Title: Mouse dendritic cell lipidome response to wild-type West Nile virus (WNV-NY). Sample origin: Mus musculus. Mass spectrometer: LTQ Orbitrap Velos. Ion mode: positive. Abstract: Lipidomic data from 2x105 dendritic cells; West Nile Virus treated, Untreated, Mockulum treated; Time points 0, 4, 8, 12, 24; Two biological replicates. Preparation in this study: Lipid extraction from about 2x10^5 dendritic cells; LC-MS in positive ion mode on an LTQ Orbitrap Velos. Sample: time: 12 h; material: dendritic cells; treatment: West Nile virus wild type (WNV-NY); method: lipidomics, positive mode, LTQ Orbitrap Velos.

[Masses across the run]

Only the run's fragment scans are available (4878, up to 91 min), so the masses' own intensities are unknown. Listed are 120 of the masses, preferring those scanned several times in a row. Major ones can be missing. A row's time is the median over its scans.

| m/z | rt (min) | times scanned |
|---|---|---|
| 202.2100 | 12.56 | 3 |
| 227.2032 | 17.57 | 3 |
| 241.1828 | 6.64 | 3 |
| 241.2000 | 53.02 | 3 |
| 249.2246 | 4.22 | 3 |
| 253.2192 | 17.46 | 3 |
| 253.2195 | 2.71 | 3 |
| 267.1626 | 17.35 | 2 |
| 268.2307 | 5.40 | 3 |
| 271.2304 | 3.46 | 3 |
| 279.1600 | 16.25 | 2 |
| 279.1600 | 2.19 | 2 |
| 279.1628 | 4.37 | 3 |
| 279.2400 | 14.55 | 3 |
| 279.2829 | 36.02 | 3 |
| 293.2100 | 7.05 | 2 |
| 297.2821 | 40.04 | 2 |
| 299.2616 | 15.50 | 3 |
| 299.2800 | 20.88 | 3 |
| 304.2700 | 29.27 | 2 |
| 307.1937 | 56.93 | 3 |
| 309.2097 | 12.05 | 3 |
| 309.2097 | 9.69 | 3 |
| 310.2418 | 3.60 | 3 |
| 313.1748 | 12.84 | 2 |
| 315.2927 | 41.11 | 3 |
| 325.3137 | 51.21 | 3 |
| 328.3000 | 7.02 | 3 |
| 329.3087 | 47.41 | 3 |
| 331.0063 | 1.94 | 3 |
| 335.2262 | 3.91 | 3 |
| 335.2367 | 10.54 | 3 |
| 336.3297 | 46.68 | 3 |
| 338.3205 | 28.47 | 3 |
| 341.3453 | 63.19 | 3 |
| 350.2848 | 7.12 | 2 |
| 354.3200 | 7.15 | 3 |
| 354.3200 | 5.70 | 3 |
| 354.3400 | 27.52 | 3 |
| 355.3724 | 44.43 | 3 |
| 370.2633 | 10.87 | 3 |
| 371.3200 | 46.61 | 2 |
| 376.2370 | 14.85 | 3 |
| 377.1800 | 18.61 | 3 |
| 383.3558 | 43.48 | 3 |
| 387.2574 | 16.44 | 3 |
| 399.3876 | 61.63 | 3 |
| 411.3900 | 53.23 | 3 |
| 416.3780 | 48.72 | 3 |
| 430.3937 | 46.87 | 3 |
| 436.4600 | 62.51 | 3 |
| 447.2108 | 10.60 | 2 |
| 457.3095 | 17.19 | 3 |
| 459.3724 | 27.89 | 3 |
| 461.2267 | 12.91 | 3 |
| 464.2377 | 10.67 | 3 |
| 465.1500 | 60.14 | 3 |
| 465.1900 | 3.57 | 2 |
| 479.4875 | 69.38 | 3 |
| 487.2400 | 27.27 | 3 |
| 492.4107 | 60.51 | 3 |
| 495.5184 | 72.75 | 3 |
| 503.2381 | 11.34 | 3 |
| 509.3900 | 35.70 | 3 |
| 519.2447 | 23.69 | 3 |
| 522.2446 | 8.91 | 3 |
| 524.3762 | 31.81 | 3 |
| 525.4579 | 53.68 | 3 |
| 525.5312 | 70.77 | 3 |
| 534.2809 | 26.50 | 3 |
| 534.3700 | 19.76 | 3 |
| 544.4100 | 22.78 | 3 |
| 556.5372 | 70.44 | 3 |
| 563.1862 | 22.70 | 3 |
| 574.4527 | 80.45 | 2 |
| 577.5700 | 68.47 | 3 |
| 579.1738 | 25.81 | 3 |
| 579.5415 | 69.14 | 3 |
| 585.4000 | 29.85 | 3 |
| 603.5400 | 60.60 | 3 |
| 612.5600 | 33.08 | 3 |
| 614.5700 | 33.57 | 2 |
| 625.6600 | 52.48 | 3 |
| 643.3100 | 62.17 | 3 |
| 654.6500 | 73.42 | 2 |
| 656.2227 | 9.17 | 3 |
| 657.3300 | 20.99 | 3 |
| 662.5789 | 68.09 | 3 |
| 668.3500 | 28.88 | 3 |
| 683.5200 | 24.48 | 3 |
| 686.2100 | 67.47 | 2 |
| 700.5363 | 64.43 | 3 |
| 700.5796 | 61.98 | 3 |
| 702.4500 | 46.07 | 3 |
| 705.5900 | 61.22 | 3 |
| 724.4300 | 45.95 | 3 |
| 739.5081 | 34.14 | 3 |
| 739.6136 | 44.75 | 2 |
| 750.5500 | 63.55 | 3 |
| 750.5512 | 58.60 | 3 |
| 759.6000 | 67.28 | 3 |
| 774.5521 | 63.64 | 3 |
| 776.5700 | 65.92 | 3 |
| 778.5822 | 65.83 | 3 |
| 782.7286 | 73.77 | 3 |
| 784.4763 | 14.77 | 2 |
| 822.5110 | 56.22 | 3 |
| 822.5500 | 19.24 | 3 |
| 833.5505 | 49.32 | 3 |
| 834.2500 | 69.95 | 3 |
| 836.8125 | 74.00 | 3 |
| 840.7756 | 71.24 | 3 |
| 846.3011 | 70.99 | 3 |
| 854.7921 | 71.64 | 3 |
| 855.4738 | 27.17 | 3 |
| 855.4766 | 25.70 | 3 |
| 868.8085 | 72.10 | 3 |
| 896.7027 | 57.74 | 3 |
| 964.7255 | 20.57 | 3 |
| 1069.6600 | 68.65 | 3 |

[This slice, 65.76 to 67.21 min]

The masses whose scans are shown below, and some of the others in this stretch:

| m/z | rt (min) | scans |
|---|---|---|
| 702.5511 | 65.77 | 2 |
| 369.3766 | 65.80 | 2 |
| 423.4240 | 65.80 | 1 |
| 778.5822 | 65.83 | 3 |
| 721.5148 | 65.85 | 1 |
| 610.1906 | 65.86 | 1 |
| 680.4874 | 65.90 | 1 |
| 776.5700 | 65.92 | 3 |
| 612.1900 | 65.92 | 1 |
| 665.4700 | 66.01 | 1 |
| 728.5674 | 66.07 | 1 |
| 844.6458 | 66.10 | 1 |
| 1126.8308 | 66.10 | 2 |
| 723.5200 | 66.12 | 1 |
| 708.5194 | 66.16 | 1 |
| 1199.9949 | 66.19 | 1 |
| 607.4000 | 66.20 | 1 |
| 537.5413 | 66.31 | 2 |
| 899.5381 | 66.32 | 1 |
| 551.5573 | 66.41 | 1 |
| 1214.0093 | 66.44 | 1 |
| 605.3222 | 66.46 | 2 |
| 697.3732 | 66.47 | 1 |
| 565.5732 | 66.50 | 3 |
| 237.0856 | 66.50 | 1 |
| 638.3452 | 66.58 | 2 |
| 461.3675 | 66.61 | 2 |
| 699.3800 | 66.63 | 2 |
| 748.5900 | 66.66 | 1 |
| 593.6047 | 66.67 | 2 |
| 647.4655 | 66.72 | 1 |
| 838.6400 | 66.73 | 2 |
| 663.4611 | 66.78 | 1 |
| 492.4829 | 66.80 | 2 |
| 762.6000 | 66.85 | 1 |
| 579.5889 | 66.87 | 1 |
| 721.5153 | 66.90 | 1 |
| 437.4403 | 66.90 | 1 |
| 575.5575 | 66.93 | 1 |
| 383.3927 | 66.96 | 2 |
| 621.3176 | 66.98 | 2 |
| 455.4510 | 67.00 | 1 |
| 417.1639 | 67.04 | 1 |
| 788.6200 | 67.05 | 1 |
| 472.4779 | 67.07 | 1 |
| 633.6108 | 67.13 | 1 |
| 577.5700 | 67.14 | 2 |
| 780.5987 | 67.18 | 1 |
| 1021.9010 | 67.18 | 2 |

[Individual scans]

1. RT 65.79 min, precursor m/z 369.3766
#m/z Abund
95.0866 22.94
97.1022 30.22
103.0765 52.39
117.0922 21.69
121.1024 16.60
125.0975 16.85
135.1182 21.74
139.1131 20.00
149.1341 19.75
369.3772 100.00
Ion formula probably C24H49O2+. Confidence 0.89. Class: Fatty Acyls.
Annotated peaks: 369.3772: C24H49O2+ (precursor) | 149.1341: C11H17+ | 139.1131: C9H15O+ | 135.1182: C10H15+ | 125.0975: C8H13O+ | 121.1024: C9H13+ | 117.0922: C6H13O2+ | 103.0765: C5H11O2+ | 97.1022: C7H13+ | 95.0866: C7H11+

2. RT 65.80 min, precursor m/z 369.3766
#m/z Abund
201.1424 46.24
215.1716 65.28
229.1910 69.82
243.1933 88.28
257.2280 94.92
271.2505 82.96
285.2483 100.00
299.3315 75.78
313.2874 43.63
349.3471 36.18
Ion formula probably C24H49O2+. This scan alone may not settle the call. Much of the strong signal is not assigned to this ion.

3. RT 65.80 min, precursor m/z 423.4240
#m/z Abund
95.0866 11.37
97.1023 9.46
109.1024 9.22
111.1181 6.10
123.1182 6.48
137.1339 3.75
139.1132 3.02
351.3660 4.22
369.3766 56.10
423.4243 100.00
Tentative formulas, best first: C28H55O2+ 0.52. Assuming C28H55O2+: assigned product ions: 369.3766 C24H49O2+, 351.3660 C24H47O+, 139.1132 C9H15O+, 137.1339 C10H17+, 123.1182 C9H15+, 111.1181 C8H15+, 109.1024 C8H13+, 97.1023 C7H13+, 95.0866 C7H11+.

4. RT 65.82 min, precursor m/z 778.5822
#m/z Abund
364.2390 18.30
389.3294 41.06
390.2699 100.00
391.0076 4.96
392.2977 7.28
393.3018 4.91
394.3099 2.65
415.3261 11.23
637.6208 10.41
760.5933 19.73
Composition C45H81NO7P+; not identified further. Confidence 0.94. Class: Glycerophospholipids. This scan alone may not settle the call.
Annotated peaks: 415.3261: C27H43O3+ | 393.3018: C24H41O4+ | 390.2699: C23H36NO4+

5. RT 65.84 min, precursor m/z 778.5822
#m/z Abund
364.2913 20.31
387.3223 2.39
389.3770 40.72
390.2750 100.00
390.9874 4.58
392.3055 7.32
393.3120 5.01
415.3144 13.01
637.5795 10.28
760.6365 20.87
Composition C45H81NO7P+; not identified further. Confidence 0.94. Class: Glycerophospholipids. This scan alone may not settle the call.
Annotated peaks: 364.2913: C22H38NO3+

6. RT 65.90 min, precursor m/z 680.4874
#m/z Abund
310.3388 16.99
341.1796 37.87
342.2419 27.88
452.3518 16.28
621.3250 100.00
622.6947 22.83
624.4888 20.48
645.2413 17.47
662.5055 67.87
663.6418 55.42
Ion formula probably C42H67NO4P+. This ion alone may not settle the call. Much of the strong signal is not assigned to this ion.

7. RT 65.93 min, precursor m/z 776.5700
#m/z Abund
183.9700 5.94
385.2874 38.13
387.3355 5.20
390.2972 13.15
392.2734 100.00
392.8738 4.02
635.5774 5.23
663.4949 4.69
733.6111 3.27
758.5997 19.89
Ion formula probably C45H79NO7P+. This scan alone may not settle the call. Confidence 0.72.
Annotated peaks: 663.4949: C43H68O3P+

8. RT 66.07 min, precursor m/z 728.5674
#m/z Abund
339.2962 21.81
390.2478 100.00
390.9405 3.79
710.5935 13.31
Ion formula probably C41H79NO7P+.

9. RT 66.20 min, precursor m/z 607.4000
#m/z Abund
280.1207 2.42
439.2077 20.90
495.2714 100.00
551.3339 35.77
Ion C38H56O4P+, likely [M+H]+ of C38H55O4P; structure open. This scan alone may not settle the call. Confidence 0.76.
Candidates for C38H55O4P [M+H]+, with the chance of each: 0.11 CC(C)(C)c1ccc(OP(=O)(Oc2ccc(C(C)(C)C)cc2C(C)(C)C)Oc2ccc(C(C)(C)C)cc2C(C)(C)C)cc1 (in silico) | 0.03 (2-tert-butylphenyl) bis(2,4-ditert-butylphenyl) phosphate, CC(C)(C)c1ccc(OP(=O)(Oc2ccccc2C(C)(C)C)Oc2ccc(C(C)(C)C)cc2C(C)(C)C)c(C(C)(C)C)c1 | 0.86 other
Annotated peaks: 551.3339: C34H48O4P+ (loss of C4H8) | 495.2714: C30H40O4P+ | 439.2077: C26H32O4P+

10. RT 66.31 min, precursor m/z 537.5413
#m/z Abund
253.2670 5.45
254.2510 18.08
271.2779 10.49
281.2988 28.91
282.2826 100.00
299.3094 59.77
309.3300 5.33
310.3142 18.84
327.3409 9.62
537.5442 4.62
Ion C34H69N2O2+, likely [M+H]+ of C34H68N2O2; structure open. Confidence 0.99. Class: Fatty Acyls.
Annotated peaks: 537.5442: C34H69N2O2+ (precursor) | 327.3409: C20H43N2O+ | 310.3142: C20H40NO+ | 309.3300: C20H41N2+ | 299.3094: C18H39N2O+ | 282.2826: C18H36NO+ | 281.2988: C18H37N2+ | 271.2779: C16H35N2O+ | 254.2510: C16H32NO+ | 253.2670: C16H33N2+

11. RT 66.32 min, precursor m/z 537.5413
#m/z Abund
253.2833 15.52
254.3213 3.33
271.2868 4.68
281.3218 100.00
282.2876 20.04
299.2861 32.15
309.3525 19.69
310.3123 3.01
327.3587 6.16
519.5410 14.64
[M+H]+ of C34H68N2O2; a weak lead is N-[2-(hexadecanoylamino)ethyl]hexadecanamide, CCCCCCCCCCCCCCCC(=O)NCCNC(=O)CCCCCCCCCCCCCCC or something close to it. Confidence 0.52. Class: Fatty Acyls. This scan alone may not settle the call.
Annotated peaks: 309.3525: C22H45+ | 281.3218: C20H41+

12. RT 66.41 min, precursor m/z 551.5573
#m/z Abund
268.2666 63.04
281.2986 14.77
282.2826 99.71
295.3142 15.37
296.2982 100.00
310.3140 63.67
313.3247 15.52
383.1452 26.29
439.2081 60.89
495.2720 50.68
[M+H]+ of C35H70N2O2; a weak lead is N-[2-(hexadecanoylamino)ethyl]heptadecanamide, CCCCCCCCCCCCCCCCC(=O)NCCNC(=O)CCCCCCCCCCCCCCC or something close to it. Confidence 0.52.
Candidates for C35H70N2O2 [M+H]+, with the chance of each: 0.33 N-[2-(hexadecanoylamino)ethyl]heptadecanamide, CCCCCCCCCCCCCCCCC(=O)NCCNC(=O)CCCCCCCCCCCCCCC | 0.08 N-[3-(hexadecanoylamino)propyl]hexadecanamide, CCCCCCCCCCCCCCCC(=O)NCCCNC(=O)CCCCCCCCCCCCCCC | 0.59 other
Annotated peaks: 313.3247: C19H41N2O+ | 310.3140: C20H40NO+ | 296.2982: C19H38NO+ | 295.3142: C19H39N2+ | 282.2826: C18H36NO+ | 281.2986: C18H37N2+ | 268.2666: C17H34NO+

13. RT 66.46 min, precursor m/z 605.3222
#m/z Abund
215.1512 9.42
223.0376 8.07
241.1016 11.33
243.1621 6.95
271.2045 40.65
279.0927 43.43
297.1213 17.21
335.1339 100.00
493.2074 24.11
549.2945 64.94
[M+H]+ of C33H50O6P2, probably Bis (2,4-di-tert-butylphenyl) pentaerythritol diphosphite, CC(C)(C)c1ccc(OP2OCC3(CO2)COP(Oc2ccc(C(C)(C)C)cc2C(C)(C)C)OC3)c(C(C)(C)C)c1. Confidence 0.73. Class: Benzene and substituted derivatives. This scan alone may not settle the call.
Candidates for C33H50O6P2 [M+H]+, with the chance of each: 0.73 Bis (2,4-di-tert-butylphenyl) pentaerythritol diphosphite, CC(C)(C)c1ccc(OP2OCC3(CO2)COP(Oc2ccc(C(C)(C)C)cc2C(C)(C)C)OC3)c(C(C)(C)C)c1 | 0.27 other
Annotated peaks: 549.2945: C30H47O5P2+ (loss of C3H4O)

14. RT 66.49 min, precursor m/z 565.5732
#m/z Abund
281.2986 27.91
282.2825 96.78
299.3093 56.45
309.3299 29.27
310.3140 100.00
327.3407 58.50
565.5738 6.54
Likely N-[2-(hexadecanoylamino)ethyl]octadecanamide, CCCCCCCCCCCCCCCCCC(=O)NCCNC(=O)CCCCCCCCCCCCCCC or a close isomer (C36H72N2O2, [M+H]+). Confidence 0.73. Class: Fatty Acyls.
Annotated peaks: 565.5738: C36H73N2O2+ (precursor) | 327.3407: C20H43N2O+ | 310.3140: C20H40NO+ | 309.3299: C20H41N2+ | 299.3093: C18H39N2O+ | 282.2825: C18H36NO+ | 281.2986: C18H37N2+

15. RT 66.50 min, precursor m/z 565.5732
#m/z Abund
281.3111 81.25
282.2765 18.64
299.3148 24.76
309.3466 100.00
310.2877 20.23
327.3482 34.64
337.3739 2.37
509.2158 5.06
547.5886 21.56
Composition C36H73N2O2+; not identified further. This scan alone may not settle the call.

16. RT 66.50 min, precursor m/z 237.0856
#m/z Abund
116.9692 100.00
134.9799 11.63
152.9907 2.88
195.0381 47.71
Probably not a sample metabolite as such: calcium adduct ion, CaC8H21O3S+. Confidence 0.93.

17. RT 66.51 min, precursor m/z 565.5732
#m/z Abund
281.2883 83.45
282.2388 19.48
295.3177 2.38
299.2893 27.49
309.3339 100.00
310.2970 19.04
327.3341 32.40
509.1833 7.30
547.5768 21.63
Composition C36H73N2O2+; not identified further. This scan alone may not settle the call. Much of the strong signal is not assigned to this ion.

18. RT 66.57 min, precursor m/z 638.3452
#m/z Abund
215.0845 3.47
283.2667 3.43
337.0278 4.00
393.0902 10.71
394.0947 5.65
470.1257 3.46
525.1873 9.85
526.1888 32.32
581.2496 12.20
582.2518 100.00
Ion formula probably C33H54NO7P2+. This ion alone may not settle the call. Much of the strong signal is not assigned to this ion.

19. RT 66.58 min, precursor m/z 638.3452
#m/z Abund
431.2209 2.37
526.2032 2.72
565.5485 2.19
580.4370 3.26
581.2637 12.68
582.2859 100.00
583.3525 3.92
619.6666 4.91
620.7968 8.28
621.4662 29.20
Ion formula probably C33H54NO7P2+. This ion alone may not settle the call. Confidence 0.53.
Annotated peaks: 582.2859: C29H46NO7P2+ (loss of C4H8)

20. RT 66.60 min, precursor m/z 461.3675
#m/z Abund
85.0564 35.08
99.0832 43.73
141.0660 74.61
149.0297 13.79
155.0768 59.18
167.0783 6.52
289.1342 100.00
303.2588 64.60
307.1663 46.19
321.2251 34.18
Ion formula probably C29H49O4+. This scan alone may not settle the call. Much of the strong signal is not assigned to this ion.

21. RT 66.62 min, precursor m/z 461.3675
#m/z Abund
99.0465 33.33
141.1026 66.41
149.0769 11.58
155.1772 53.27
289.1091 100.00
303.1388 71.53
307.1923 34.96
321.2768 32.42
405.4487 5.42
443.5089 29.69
Ion formula probably C29H49O4+. This scan alone may not settle the call. Much of the strong signal is not assigned to this ion.

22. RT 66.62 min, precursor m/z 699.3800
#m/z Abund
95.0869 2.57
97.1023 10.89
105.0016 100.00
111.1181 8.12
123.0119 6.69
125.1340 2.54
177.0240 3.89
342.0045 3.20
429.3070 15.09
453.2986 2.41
Fragments with one fitting formula: 111.1181 C8H15+, 97.1023 C7H13+.

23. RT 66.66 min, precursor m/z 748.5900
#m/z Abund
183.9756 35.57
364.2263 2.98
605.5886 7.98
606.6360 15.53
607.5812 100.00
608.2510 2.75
phosphatidylethanolamine; PE 36:0; C41H82NO8P; [M+H]+.

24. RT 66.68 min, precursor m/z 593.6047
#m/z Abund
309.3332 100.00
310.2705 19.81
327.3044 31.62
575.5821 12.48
Ion C38H77N2O2+, likely [M+H]+ of C38H76N2O2; structure open. This scan alone may not settle the call. Confidence 0.71.
Candidates for C38H76N2O2 [M+H]+, with the chance of each: 0.35 CCCCCCCCCCCCCCCCCC(=O)NCCNC(=O)CCCCCCCCCCCCCCCCC | 0.03 CC(C)CCCCCCCCCCCCCCC(=O)NCCNC(=O)CCCCCCCCCCCCCCC(C)C | 0.62 other
Annotated peaks: 327.3044: C19H39N2O2+ | 309.3332: C20H41N2+

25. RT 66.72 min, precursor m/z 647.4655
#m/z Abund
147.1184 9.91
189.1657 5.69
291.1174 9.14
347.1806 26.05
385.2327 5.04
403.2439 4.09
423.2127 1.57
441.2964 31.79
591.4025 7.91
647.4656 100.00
[M+H]+ of C42H63O3P; a weak lead is Irgafos 168, CC(C)(C)c1ccc(OP(Oc2ccc(C(C)(C)C)cc2C(C)(C)C)Oc2ccc(C(C)(C)C)cc2C(C)(C)C)c(C(C)(C)C)c1 or something close to it. Confidence 0.62. Class: Benzene and substituted derivatives.
Candidates for C42H63O3P [M+H]+, with the chance of each: 0.31 Irgafos 168, CC(C)(C)c1ccc(OP(Oc2ccc(C(C)(C)C)cc2C(C)(C)C)Oc2ccc(C(C)(C)C)cc2C(C)(C)C)c(C(C)(C)C)c1 | 0.04 tris(3,5-ditert-butylphenyl) phosphite, CC(C)(C)c1cc(OP(Oc2cc(C(C)(C)C)cc(C(C)(C)C)c2)Oc2cc(C(C)(C)C)cc(C(C)(C)C)c2)cc(C(C)(C)C)c1 | 0.65 other
Annotated peaks: 647.4656: C42H64O3P+ (precursor) | 591.4025: C38H56O3P+ (loss of C4H8) | 423.2127: C26H32O3P+ | 403.2439: C24H36O3P+ | 189.1657: C14H21+ | 147.1184: C11H15+

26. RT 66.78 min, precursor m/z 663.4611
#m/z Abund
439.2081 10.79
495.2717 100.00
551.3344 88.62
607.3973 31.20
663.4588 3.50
[M+H]+ of C42H63O4P, probably Tris(2,4-di-tert-butylphenyl)phosphate, CC(C)(C)c1ccc(OP(=O)(Oc2ccc(C(C)(C)C)cc2C(C)(C)C)Oc2ccc(C(C)(C)C)cc2C(C)(C)C)c(C(C)(C)C)c1. Confidence 0.80. Class: Organic phosphoric acids and derivatives.
Candidates for C42H63O4P [M+H]+, with the chance of each: 0.80 Tris(2,4-di-tert-butylphenyl)phosphate, CC(C)(C)c1ccc(OP(=O)(Oc2ccc(C(C)(C)C)cc2C(C)(C)C)Oc2ccc(C(C)(C)C)cc2C(C)(C)C)c(C(C)(C)C)c1 | 0.04 tris(3,5-ditert-butylphenyl) phosphate, CC(C)(C)c1cc(OP(=O)(Oc2cc(C(C)(C)C)cc(C(C)(C)C)c2)Oc2cc(C(C)(C)C)cc(C(C)(C)C)c2)cc(C(C)(C)C)c1 | 0.16 other
Annotated peaks: 663.4588: C42H64O4P+ (precursor) | 607.3973: C38H56O4P+ (loss of C4H8) | 551.3344: C34H48O4P+ | 495.2717: C30H40O4P+ | 439.2081: C26H32O4P+

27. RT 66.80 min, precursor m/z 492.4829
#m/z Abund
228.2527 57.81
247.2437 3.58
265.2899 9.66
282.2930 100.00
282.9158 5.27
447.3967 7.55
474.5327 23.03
Composition C32H62NO2+; not identified further. This scan alone may not settle the call. Confidence 0.97.
Annotated peaks: 265.2899: C19H37+

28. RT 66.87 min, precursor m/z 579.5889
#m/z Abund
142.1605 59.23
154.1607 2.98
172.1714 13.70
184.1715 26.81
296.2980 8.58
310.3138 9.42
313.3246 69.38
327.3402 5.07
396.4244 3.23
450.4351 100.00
Ion C37H75N2O2+, likely [M+H]+ of C37H74N2O2; structure open. Confidence 0.95. Class: Fatty Acyls.
Annotated peaks: 450.4351: C29H56NO2+ | 327.3402: C20H43N2O+ | 313.3246: C19H41N2O+ | 310.3138: C20H40NO+ | 296.2980: C19H38NO+ | 184.1715: C11H22NO+ | 172.1714: C10H22NO+ | 142.1605: C9H20N+

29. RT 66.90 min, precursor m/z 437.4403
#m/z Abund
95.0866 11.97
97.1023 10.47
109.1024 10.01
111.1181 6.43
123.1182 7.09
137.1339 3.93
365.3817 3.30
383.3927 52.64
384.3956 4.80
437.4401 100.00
Fragments with one fitting formula: 111.1181 C8H15+, 97.1023 C7H13+. Tentative formulas, best first: C29H57O2+ 0.37.

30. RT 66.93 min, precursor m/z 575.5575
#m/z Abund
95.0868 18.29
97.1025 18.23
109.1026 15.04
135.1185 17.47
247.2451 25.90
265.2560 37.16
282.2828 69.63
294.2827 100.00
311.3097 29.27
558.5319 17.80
Ion C37H71N2O2+, likely [M+H]+ of C37H70N2O2; structure open. Confidence 0.97.
Candidates for C37H70N2O2 [M+H]+, with the chance of each: 0.43 N-[[[(E)-octadec-9-enoyl]amino]methyl]octadec-9-enamide, CCCCCCCCC=CCCCCCCCC(=O)NCNC(=O)CCCCCCCC=CCCCCCCCC | 0.57 other
Annotated peaks: 558.5319: C37H68NO2+ (loss of NH3) | 311.3097: C19H39N2O+ | 294.2827: C19H36NO+ | 282.2828: C18H36NO+ | 265.2560: C18H33O+ | 247.2451: C18H31+ | 135.1185: C10H15+ | 109.1026: C8H13+ | 97.1025: C7H13+ | 95.0868: C7H11+

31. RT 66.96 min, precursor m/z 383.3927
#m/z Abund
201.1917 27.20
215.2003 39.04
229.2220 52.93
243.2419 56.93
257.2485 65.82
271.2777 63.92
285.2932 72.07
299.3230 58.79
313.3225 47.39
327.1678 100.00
Ion formula probably C25H51O2+. This scan alone may not settle the call. Much of the strong signal is not assigned to this ion.

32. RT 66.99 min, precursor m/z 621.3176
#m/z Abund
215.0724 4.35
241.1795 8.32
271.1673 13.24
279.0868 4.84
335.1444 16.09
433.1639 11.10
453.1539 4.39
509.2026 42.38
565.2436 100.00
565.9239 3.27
Composition C33H51O7P2+; not identified further. This scan alone may not settle the call.

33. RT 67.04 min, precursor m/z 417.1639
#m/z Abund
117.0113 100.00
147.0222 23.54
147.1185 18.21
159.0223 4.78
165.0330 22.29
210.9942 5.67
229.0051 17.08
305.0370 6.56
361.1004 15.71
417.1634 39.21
[M+H]+ of C19H30O6P2; a weak lead is CC(C)(C)c1ccc(OP2OCC3(COP(O)OC3)CO2)c(C(C)(C)C)c1 or something close to it. Confidence 0.52.
Candidates for C19H30O6P2 [M+H]+, with the chance of each: 0.35 CC(C)(C)c1ccc(OP2OCC3(COP(O)OC3)CO2)c(C(C)(C)C)c1 | 0.03 CC(C)(C)c1cccc(C(C)(C)C)c1OP1OCC2(COP(O)OC2)CO1 (in silico) | 0.62 other
Annotated peaks: 417.1634: C19H31O6P2+ (precursor) | 361.1004: C15H23O6P2+ (loss of C4H8) | 305.0370: C11H15O6P2+ | 159.0223: C6H8O3P+ | 147.1185: C11H15+ | 147.0222: C5H8O3P+

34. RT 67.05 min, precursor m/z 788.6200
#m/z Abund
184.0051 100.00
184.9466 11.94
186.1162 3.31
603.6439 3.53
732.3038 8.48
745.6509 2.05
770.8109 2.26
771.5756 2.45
Ion formula probably C44H87NO8P+. This scan alone may not settle the call. Much of the strong signal is not assigned to this ion.

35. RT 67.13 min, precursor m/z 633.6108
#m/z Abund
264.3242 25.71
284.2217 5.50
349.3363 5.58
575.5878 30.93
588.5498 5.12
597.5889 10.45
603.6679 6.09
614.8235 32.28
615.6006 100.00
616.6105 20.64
Precursor loses H2O to 615.6006, 2 H2O to 597.5889.

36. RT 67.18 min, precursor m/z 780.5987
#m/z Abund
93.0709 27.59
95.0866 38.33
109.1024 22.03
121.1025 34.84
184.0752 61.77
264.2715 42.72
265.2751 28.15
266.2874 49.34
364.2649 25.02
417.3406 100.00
Ion formula probably C45H83NO7P+. This scan alone may not settle the call. Confidence 0.76.
Annotated peaks: 417.3406: C27H45O3+ | 266.2874: C18H36N+ | 264.2715: C18H34N+ | 184.0752: C5H15NO4P+ | 121.1025: C9H13+ | 109.1024: C8H13+ | 95.0866: C7H11+ | 93.0709: C7H9+

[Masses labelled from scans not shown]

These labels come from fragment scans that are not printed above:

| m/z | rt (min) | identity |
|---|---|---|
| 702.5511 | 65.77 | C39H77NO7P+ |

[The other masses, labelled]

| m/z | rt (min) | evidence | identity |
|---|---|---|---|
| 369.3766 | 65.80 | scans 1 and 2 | tentatively C24H49O2+ |
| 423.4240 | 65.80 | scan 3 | no label |
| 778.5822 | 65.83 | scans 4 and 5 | probably C45H81NO7P+ |
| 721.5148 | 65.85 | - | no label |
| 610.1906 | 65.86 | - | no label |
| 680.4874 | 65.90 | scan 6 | tentatively C42H67NO4P+ (the spectrum may be mixed) |
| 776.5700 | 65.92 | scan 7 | tentatively C45H79NO7P+ |
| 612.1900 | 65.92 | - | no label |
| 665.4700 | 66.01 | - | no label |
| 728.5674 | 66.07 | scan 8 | tentatively C41H79NO7P+ |
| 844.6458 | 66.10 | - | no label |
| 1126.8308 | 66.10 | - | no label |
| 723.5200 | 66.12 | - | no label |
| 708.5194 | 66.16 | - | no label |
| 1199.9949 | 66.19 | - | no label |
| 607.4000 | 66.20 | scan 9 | probably C38H55O4P [M+H]+ |
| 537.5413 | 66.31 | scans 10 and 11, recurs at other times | tentatively N-[2-(hexadecanoylamino)ethyl]hexadecanamide or an isomer, C34H68N2O2 [M+H]+, usually a lab contaminant (perhaps background, or a peak's tail) |
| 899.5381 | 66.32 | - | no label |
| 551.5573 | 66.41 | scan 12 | tentatively N-[2-(hexadecanoylamino)ethyl]heptadecanamide or an isomer, C35H70N2O2 [M+H]+, usually a lab contaminant |
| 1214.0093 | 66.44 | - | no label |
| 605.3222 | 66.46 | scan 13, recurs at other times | likely Bis (2,4-di-tert-butylphenyl) pentaerythritol diphosphite, C33H50O6P2 [M+H]+, usually a lab contaminant (perhaps background, or a peak's tail) |
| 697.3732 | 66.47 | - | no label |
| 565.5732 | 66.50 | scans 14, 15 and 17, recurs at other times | likely N-[2-(hexadecanoylamino)ethyl]octadecanamide or an isomer, C36H72N2O2 [M+H]+, usually a lab contaminant (perhaps background, or a peak's tail) |
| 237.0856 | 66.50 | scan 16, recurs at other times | probably a calcium adduct ion (perhaps background, or a peak's tail) |
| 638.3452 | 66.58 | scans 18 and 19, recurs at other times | tentatively C33H54NO7P2+ (the spectrum may be mixed) (perhaps background, or a peak's tail) |
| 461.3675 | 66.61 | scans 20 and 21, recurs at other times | tentatively C29H49O4+ (the spectrum may be mixed) (perhaps background, or a peak's tail) |
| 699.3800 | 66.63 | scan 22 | no label |
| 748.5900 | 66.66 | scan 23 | PE 36:0, C41H82NO8P [M+H]+ |
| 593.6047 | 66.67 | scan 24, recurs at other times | probably C38H76N2O2 [M+H]+ (perhaps background, or a peak's tail) |
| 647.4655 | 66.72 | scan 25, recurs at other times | tentatively Irgafos 168 or an isomer, C42H63O3P [M+H]+, usually a lab contaminant (perhaps background, or a peak's tail) |
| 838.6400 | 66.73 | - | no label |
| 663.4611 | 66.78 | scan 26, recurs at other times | likely Tris(2,4-di-tert-butylphenyl)phosphate, C42H63O4P [M+H]+, usually a lab contaminant (perhaps background, or a peak's tail) |
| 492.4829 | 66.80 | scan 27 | probably C32H62NO2+ |
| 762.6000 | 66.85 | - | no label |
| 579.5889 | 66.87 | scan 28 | probably C37H74N2O2 [M+H]+ |
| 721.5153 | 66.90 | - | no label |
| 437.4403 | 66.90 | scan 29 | no label |
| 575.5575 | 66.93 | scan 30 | probably C37H70N2O2 [M+H]+ |
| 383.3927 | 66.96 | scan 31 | tentatively C25H51O2+ (the spectrum may be mixed) |
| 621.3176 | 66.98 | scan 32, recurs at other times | probably C33H51O7P2+ (perhaps background, or a peak's tail) |
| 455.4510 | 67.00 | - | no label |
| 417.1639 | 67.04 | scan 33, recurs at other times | tentatively CC(C)(C)c1ccc(OP2OCC3(COP(O)OC3)CO2)c(C(C)(C)C)c1 or an isomer, C19H30O6P2 [M+H]+, usually a lab contaminant (perhaps background, or a peak's tail) |
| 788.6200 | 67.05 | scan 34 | tentatively C44H87NO8P+ (the spectrum may be mixed) |
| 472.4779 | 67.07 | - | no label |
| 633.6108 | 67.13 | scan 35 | no label |
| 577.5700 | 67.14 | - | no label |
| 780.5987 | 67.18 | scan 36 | tentatively C45H83NO7P+ |
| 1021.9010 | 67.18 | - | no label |